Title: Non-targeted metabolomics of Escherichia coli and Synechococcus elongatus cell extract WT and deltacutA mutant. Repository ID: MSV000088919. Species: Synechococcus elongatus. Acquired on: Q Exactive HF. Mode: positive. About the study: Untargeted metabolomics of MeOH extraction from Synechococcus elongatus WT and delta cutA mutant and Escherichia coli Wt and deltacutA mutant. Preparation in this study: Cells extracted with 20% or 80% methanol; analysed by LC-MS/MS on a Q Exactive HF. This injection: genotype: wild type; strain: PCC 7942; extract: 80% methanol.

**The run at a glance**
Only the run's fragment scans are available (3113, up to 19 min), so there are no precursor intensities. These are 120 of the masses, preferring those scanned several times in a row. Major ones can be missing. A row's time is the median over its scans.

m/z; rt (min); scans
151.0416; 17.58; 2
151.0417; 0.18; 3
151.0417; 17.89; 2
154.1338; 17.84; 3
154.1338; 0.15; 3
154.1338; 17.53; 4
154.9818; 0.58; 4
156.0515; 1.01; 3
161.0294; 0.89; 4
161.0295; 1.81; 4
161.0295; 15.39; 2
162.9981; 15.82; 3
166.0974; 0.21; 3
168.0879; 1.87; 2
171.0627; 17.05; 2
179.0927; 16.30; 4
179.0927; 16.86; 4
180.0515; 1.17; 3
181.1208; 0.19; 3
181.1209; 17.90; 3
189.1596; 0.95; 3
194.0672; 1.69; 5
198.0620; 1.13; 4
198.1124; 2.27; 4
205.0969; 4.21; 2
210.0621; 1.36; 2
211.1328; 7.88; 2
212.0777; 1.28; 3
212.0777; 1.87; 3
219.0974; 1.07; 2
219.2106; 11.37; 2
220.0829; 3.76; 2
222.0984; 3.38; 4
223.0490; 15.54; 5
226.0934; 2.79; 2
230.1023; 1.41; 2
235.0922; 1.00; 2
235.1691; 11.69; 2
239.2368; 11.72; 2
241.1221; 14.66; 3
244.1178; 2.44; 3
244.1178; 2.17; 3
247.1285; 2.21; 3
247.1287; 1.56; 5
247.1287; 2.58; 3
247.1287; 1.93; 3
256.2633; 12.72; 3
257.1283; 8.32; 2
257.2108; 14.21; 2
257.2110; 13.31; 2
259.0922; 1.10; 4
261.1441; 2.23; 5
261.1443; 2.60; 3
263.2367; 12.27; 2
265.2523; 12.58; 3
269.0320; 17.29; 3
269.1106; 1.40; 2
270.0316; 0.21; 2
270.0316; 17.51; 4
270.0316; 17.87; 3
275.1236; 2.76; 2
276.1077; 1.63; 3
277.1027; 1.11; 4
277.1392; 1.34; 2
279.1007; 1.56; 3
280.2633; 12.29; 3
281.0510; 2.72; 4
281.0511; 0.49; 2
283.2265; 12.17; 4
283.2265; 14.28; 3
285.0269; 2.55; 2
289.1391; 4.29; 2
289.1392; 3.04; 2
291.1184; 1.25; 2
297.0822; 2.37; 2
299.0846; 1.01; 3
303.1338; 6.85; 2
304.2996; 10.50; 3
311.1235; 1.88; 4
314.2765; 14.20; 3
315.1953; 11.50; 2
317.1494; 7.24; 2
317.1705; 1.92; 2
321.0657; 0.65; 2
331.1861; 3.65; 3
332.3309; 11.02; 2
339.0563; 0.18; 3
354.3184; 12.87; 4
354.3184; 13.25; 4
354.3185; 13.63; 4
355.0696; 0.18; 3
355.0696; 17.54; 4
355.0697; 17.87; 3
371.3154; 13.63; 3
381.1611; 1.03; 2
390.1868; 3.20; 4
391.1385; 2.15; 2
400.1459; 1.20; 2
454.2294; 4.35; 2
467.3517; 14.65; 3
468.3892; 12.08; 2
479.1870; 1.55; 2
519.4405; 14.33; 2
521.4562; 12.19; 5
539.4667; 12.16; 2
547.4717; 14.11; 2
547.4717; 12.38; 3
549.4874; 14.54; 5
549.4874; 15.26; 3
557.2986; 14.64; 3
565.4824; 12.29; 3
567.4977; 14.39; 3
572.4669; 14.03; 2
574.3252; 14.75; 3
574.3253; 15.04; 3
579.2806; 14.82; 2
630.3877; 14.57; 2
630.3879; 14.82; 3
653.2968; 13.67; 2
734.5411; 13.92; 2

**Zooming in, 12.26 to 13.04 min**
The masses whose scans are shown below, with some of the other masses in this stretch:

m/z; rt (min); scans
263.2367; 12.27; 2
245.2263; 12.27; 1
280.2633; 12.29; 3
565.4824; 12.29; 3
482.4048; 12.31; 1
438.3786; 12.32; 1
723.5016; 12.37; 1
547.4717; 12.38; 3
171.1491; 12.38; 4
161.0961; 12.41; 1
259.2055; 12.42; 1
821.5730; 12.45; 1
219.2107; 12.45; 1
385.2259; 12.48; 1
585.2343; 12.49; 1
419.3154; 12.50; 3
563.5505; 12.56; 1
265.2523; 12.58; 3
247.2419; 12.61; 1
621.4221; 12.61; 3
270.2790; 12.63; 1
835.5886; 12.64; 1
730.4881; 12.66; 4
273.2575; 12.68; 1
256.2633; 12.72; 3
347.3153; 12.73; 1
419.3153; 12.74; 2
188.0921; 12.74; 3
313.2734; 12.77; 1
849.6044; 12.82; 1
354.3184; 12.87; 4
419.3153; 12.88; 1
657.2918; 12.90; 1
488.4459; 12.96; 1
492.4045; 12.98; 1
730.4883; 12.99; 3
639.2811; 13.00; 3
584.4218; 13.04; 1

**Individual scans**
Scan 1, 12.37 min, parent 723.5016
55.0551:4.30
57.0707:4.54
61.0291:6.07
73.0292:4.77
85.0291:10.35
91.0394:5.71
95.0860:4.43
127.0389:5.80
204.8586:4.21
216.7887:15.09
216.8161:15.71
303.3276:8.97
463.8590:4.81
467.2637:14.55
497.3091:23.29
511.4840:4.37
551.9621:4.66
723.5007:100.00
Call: Small ions: 127.0389 C6H7O3+, 95.0860 C7H11+, 91.0394 C3H7O3+, 85.0291 C4H5O2+.

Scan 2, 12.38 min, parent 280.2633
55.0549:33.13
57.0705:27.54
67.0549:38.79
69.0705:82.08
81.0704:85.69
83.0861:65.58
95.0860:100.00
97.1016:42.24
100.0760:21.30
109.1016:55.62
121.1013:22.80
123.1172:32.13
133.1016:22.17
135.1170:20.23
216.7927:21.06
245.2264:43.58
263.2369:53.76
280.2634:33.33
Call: A weak lead: FA 18:2 amide, C18H33NO, [M+H]+. Confidence 0.66.
Peaks: 55.0549 C4H7+; 57.0705 C4H9+; 67.0549 C5H7+; 69.0705 C5H9+; 81.0704 C6H9+; 83.0861 C6H11+; 95.0860 C7H11+; 97.1016 C7H13+; 100.0760 C5H10NO+; 109.1016 C8H13+; 121.1013 C9H13+; 123.1172 C9H15+; 133.1016 C10H13+; 135.1170 C10H15+; 245.2264 C18H29+ (loss of H2O + NH3); 263.2369 C18H31O+ (loss of NH3); 280.2634 C18H34NO+ precursor

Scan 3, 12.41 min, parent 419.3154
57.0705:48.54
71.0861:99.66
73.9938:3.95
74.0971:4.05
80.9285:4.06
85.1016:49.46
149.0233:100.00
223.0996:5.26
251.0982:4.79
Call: Candidate ion formulas, none certain: C26H43O4+, score 0.84. Top candidate: [M+H]+ of C26H42O4. Under C26H43O4+: peaks explained: 149.0233 C8H5O3+, 85.1016 C6H13+, 71.0861 C5H11+, 57.0705 C4H9+. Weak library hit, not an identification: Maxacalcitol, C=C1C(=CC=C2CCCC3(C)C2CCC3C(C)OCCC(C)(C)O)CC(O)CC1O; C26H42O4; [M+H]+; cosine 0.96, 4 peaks.

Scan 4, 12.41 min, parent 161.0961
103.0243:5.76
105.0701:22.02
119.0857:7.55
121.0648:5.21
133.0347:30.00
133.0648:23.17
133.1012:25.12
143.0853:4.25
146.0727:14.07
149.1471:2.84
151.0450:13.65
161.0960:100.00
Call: The ion is C11H13O+. Confidence 0.99.
Chance of each structure: Ethyl 3-phenylpropionate, CCOC(=O)CCc1ccccc1 as [M+H-H2O]+: 19%; 3-(4-ethylphenyl)propanoic Acid, CCc1ccc(CCC(=O)O)cc1 as [M+H-H2O]+: 4%; 1-(4-ethylphenyl)prop-2-en-1-one, C=CC(=O)c1ccc(CC)cc1 as [M+H]+: 4%; not listed: 73%
Peaks: 105.0701 C8H9+ (loss of C3H4O); 119.0857 C9H11+ (loss of C2H2O); 121.0648 C8H9O+ (loss of C3H4); 133.0648 C9H9O+ (loss of C2H4); 133.1012 C10H13+ (loss of CO); 143.0853 C11H11+ (loss of H2O); 146.0727 C10H10O+•; 161.0960 C11H13O+ precursor

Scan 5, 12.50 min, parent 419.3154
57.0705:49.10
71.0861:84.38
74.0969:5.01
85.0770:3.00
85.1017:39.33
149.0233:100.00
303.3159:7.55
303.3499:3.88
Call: Small ions: 149.0233 C8H5O3+, 85.1017 C6H13+, 74.0969 C4H12N+, 71.0861 C5H11+.

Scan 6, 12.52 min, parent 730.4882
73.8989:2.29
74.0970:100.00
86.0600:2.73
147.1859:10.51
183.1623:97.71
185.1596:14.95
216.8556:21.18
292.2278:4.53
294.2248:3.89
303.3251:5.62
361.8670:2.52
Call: Small ions: 74.0970 C4H12N+. Candidate ion formulas, none certain: C42H68NO9+, score 0.44.

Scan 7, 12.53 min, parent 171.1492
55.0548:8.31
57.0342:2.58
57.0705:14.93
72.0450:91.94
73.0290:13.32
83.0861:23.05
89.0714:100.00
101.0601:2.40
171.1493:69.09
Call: Likely 3-Cyclohexyl-1,1-dimethylurea, CN(C)C(=O)NC1CCCCC1 (C9H18N2O, [M+H]+). Confidence 0.73.
Chance of each structure for C9H18N2O [M+H]+: 3-Cyclohexyl-1,1-dimethylurea, CN(C)C(=O)NC1CCCCC1: 73%; not listed: 27%
Peaks: 55.0548 C4H7+; 57.0705 C4H9+; 72.0450 C3H6NO+ (loss of C6H13N); 83.0861 C6H11+ (loss of C3H8N2O); 89.0714 C3H9N2O+ (loss of C6H10); 171.1493 C9H19N2O+ precursor

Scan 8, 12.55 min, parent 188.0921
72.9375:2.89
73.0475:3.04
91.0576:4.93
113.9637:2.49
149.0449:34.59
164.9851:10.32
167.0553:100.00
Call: Reads as siloxane background ion. Confidence 0.95.

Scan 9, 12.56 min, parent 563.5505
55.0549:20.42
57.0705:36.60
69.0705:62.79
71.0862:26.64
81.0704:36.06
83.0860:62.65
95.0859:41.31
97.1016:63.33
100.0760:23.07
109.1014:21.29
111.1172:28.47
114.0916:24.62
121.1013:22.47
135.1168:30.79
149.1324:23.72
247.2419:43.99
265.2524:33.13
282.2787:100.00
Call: The ion is C36H71N2O2+. Confidence 1.00. Likely class: Fatty Acyls.
Peaks: 55.0549 C4H7+; 57.0705 C4H9+; 69.0705 C5H9+; 71.0862 C5H11+; 81.0704 C6H9+; 83.0860 C6H11+; 95.0859 C7H11+; 97.1016 C7H13+; 100.0760 C5H10NO+; 109.1014 C8H13+; 111.1172 C8H15+; 114.0916 C6H12NO+; 121.1013 C9H13+; 135.1168 C10H15+; 149.1324 C11H17+; 247.2419 C18H31+; 265.2524 C18H33O+

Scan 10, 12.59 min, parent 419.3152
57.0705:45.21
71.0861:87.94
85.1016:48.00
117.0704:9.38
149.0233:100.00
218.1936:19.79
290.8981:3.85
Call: Candidate ion formulas, none certain: C26H43O4+, score 0.89. Top candidate: [M+H]+ of C26H42O4. Under C26H43O4+: fragments: 149.0233 C8H5O3+, 117.0704 C9H9+, 85.1016 C6H13+, 71.0861 C5H11+, 57.0705 C4H9+.

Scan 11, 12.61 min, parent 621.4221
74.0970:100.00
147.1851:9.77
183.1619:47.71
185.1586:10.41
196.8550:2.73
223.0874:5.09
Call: Small ions: 74.0970 C4H12N+. Candidate ion formulas, none certain: C33H57N4O7+, score 0.09.

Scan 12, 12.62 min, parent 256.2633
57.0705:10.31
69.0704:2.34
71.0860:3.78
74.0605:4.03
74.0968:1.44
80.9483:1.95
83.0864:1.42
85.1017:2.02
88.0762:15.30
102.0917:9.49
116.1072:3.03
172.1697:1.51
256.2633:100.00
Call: Likely Palmitamide, CCCCCCCCCCCCCCCC(N)=O or a close isomer (C16H33NO, [M+H]+). Confidence 0.87. Likely class: Fatty Acyls.
Peaks: 57.0705 C4H9+; 69.0704 C5H9+; 71.0860 C5H11+; 74.0605 C3H8NO+; 74.0968 C4H12N+; 83.0864 C6H11+; 85.1017 C6H13+; 88.0762 C4H10NO+; 102.0917 C5H12NO+; 116.1072 C6H14NO+; 172.1697 C10H22NO+ (loss of C6H12); 256.2633 C16H34NO+ precursor

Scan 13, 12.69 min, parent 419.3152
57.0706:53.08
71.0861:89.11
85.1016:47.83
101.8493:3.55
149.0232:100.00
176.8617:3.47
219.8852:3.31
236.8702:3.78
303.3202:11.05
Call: Small ions: 149.0232 C8H5O3+, 85.1016 C6H13+, 71.0861 C5H11+.

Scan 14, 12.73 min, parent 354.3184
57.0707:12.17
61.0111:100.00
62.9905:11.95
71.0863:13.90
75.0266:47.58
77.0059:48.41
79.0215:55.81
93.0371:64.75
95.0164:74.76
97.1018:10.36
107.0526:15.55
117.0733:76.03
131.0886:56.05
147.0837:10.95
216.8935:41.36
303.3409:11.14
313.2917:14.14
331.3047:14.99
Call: Small ions: 97.1018 C7H13+.

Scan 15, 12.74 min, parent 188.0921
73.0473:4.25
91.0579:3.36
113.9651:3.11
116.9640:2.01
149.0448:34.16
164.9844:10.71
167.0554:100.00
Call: Reads as siloxane background ion. Confidence 0.95.

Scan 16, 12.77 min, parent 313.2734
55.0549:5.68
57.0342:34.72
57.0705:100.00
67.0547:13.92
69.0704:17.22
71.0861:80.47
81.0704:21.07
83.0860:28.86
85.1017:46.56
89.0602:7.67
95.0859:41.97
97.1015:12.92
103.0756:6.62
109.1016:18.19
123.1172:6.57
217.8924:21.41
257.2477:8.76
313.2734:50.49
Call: Likely the lipid MG 16:0 (C19H38O4, [M+H-H2O]+). Confidence 0.84.
Peaks: 55.0549 C4H7+; 57.0342 C3H5O+; 57.0705 C4H9+; 67.0547 C5H7+; 69.0704 C5H9+; 71.0861 C5H11+; 81.0704 C6H9+; 83.0860 C6H11+; 85.1017 C6H13+; 95.0859 C7H11+; 97.1015 C7H13+; 103.0756 C5H11O2+; 109.1016 C8H13+; 123.1172 C9H15+; 257.2477 C16H33O2+ (loss of C3H4O); 313.2734 C19H37O3+ precursor

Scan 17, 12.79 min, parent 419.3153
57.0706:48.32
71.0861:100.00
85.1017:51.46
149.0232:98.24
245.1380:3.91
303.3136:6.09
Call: Candidate ion formulas, none certain: C26H43O4+, score 0.86. Top candidate: [M+H]+ of C26H42O4. Under C26H43O4+: peaks explained: 149.0232 C8H5O3+, 85.1017 C6H13+, 71.0861 C5H11+, 57.0706 C4H9+.

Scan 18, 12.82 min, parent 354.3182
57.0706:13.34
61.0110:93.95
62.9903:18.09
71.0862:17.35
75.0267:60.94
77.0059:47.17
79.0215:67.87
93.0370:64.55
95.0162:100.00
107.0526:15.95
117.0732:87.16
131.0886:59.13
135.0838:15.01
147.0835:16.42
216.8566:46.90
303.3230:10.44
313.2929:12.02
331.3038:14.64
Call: Small ions: 71.0862 C5H11+.

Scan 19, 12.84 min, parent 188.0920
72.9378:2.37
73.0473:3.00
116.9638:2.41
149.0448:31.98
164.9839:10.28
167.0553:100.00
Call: Reads as siloxane background ion. Confidence 0.95.

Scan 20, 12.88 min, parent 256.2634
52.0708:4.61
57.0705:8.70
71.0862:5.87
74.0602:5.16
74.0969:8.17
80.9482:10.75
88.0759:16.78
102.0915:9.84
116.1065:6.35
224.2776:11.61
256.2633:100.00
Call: Likely Palmitamide, CCCCCCCCCCCCCCCC(N)=O or a close isomer (C16H33NO, [M+H]+). Confidence 0.83.
Peaks: 57.0705 C4H9+; 71.0862 C5H11+; 74.0602 C3H8NO+; 74.0969 C4H12N+; 88.0759 C4H10NO+; 102.0915 C5H12NO+; 116.1065 C6H14NO+; 256.2633 C16H34NO+ precursor

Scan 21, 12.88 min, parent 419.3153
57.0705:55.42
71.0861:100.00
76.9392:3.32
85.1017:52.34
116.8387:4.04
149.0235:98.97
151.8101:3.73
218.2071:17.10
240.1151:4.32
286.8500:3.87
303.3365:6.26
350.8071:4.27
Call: Small ions: 85.1017 C6H13+, 71.0861 C5H11+.

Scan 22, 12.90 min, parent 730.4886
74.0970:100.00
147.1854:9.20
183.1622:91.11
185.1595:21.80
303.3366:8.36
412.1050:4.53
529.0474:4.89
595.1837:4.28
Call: Small ions: 74.0970 C4H12N+. Candidate ion formulas, none certain: C42H68NO9+, score 0.38.

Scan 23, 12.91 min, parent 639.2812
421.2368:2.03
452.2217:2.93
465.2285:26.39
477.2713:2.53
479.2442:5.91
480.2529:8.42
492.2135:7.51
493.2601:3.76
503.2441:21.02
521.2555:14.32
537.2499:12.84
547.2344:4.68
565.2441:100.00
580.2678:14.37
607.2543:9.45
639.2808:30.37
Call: Best ion formula, uncertain: C36H39N4O7+.

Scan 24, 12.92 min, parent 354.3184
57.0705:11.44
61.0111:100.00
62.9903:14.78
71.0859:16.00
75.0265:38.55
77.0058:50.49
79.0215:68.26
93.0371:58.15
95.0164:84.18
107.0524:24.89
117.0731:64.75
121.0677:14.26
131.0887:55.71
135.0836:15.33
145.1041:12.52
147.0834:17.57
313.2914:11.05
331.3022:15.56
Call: Small ions: 71.0859 C5H11+, 57.0705 C4H9+.

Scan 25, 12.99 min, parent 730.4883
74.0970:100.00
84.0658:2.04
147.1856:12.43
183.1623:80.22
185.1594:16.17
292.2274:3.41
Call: Small ions: 74.0970 C4H12N+. Candidate ion formulas, none certain: C42H68NO9+, score 0.51. Top candidate: [M+H]+ of C42H67NO9.

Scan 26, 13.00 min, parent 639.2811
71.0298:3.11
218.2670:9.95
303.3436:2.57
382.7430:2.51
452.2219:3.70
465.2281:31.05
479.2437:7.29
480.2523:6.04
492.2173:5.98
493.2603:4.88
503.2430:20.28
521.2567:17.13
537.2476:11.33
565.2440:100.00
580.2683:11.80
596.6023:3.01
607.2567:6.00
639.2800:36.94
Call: Best ion formula, uncertain: C36H39N4O7+.

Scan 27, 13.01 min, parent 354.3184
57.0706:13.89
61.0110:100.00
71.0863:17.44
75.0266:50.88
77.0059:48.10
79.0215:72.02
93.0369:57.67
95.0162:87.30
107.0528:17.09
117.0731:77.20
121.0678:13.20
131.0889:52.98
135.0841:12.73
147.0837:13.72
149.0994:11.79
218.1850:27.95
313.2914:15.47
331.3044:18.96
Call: Unknown.

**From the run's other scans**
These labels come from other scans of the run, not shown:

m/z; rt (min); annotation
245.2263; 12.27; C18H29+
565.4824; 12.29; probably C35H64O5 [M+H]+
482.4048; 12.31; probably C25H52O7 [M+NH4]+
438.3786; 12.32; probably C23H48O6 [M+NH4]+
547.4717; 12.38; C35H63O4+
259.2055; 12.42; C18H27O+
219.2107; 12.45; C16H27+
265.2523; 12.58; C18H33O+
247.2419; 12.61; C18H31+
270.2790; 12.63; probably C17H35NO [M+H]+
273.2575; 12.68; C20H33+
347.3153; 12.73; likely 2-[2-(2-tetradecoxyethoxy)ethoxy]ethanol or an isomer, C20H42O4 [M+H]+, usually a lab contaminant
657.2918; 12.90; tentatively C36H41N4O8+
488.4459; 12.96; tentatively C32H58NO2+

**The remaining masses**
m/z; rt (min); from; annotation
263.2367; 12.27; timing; probably [M+H-NH3]+ of the molecule that gives 280.2633 (tentatively FA 18:2 amide)
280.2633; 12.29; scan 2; tentatively FA 18:2 amide, C18H33NO [M+H]+
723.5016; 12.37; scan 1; unknown
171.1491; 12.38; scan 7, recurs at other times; likely 3-Cyclohexyl-1,1-dimethylurea, C9H18N2O [M+H]+ (perhaps background, or a peak's tail)
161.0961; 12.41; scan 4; C11H13O+
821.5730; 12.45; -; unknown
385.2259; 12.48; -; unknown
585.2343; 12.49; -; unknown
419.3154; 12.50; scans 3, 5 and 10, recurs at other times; unknown (perhaps background, or a peak's tail)
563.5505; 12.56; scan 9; C36H71N2O2+
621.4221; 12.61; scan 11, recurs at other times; unknown (perhaps background, or a peak's tail)
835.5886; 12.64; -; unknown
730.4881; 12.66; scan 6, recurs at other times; unknown (perhaps background, or a peak's tail)
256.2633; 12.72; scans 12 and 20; likely Palmitamide or an isomer, C16H33NO [M+H]+, usually a lab contaminant
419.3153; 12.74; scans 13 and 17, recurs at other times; unknown (perhaps background, or a peak's tail)
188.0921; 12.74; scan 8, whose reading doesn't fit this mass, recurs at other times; unknown (perhaps background, or a peak's tail)
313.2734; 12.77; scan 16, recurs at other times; likely MG 16:0, C19H38O4 [M+H-H2O]+ (perhaps background, or a peak's tail)
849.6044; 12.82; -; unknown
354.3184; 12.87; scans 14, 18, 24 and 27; unknown
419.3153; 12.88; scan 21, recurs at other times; unknown (perhaps background, or a peak's tail)
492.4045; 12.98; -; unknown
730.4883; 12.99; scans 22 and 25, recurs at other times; unknown (perhaps background, or a peak's tail)
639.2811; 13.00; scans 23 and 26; tentatively C36H39N4O7+
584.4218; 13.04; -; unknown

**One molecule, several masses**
- At 12.29 min, 2 masses probably come from one molecule, tentatively FA 18:2 amide (C18H33NO): 280.2633 [M+H]+ and 263.2367 [M+H-NH3]+.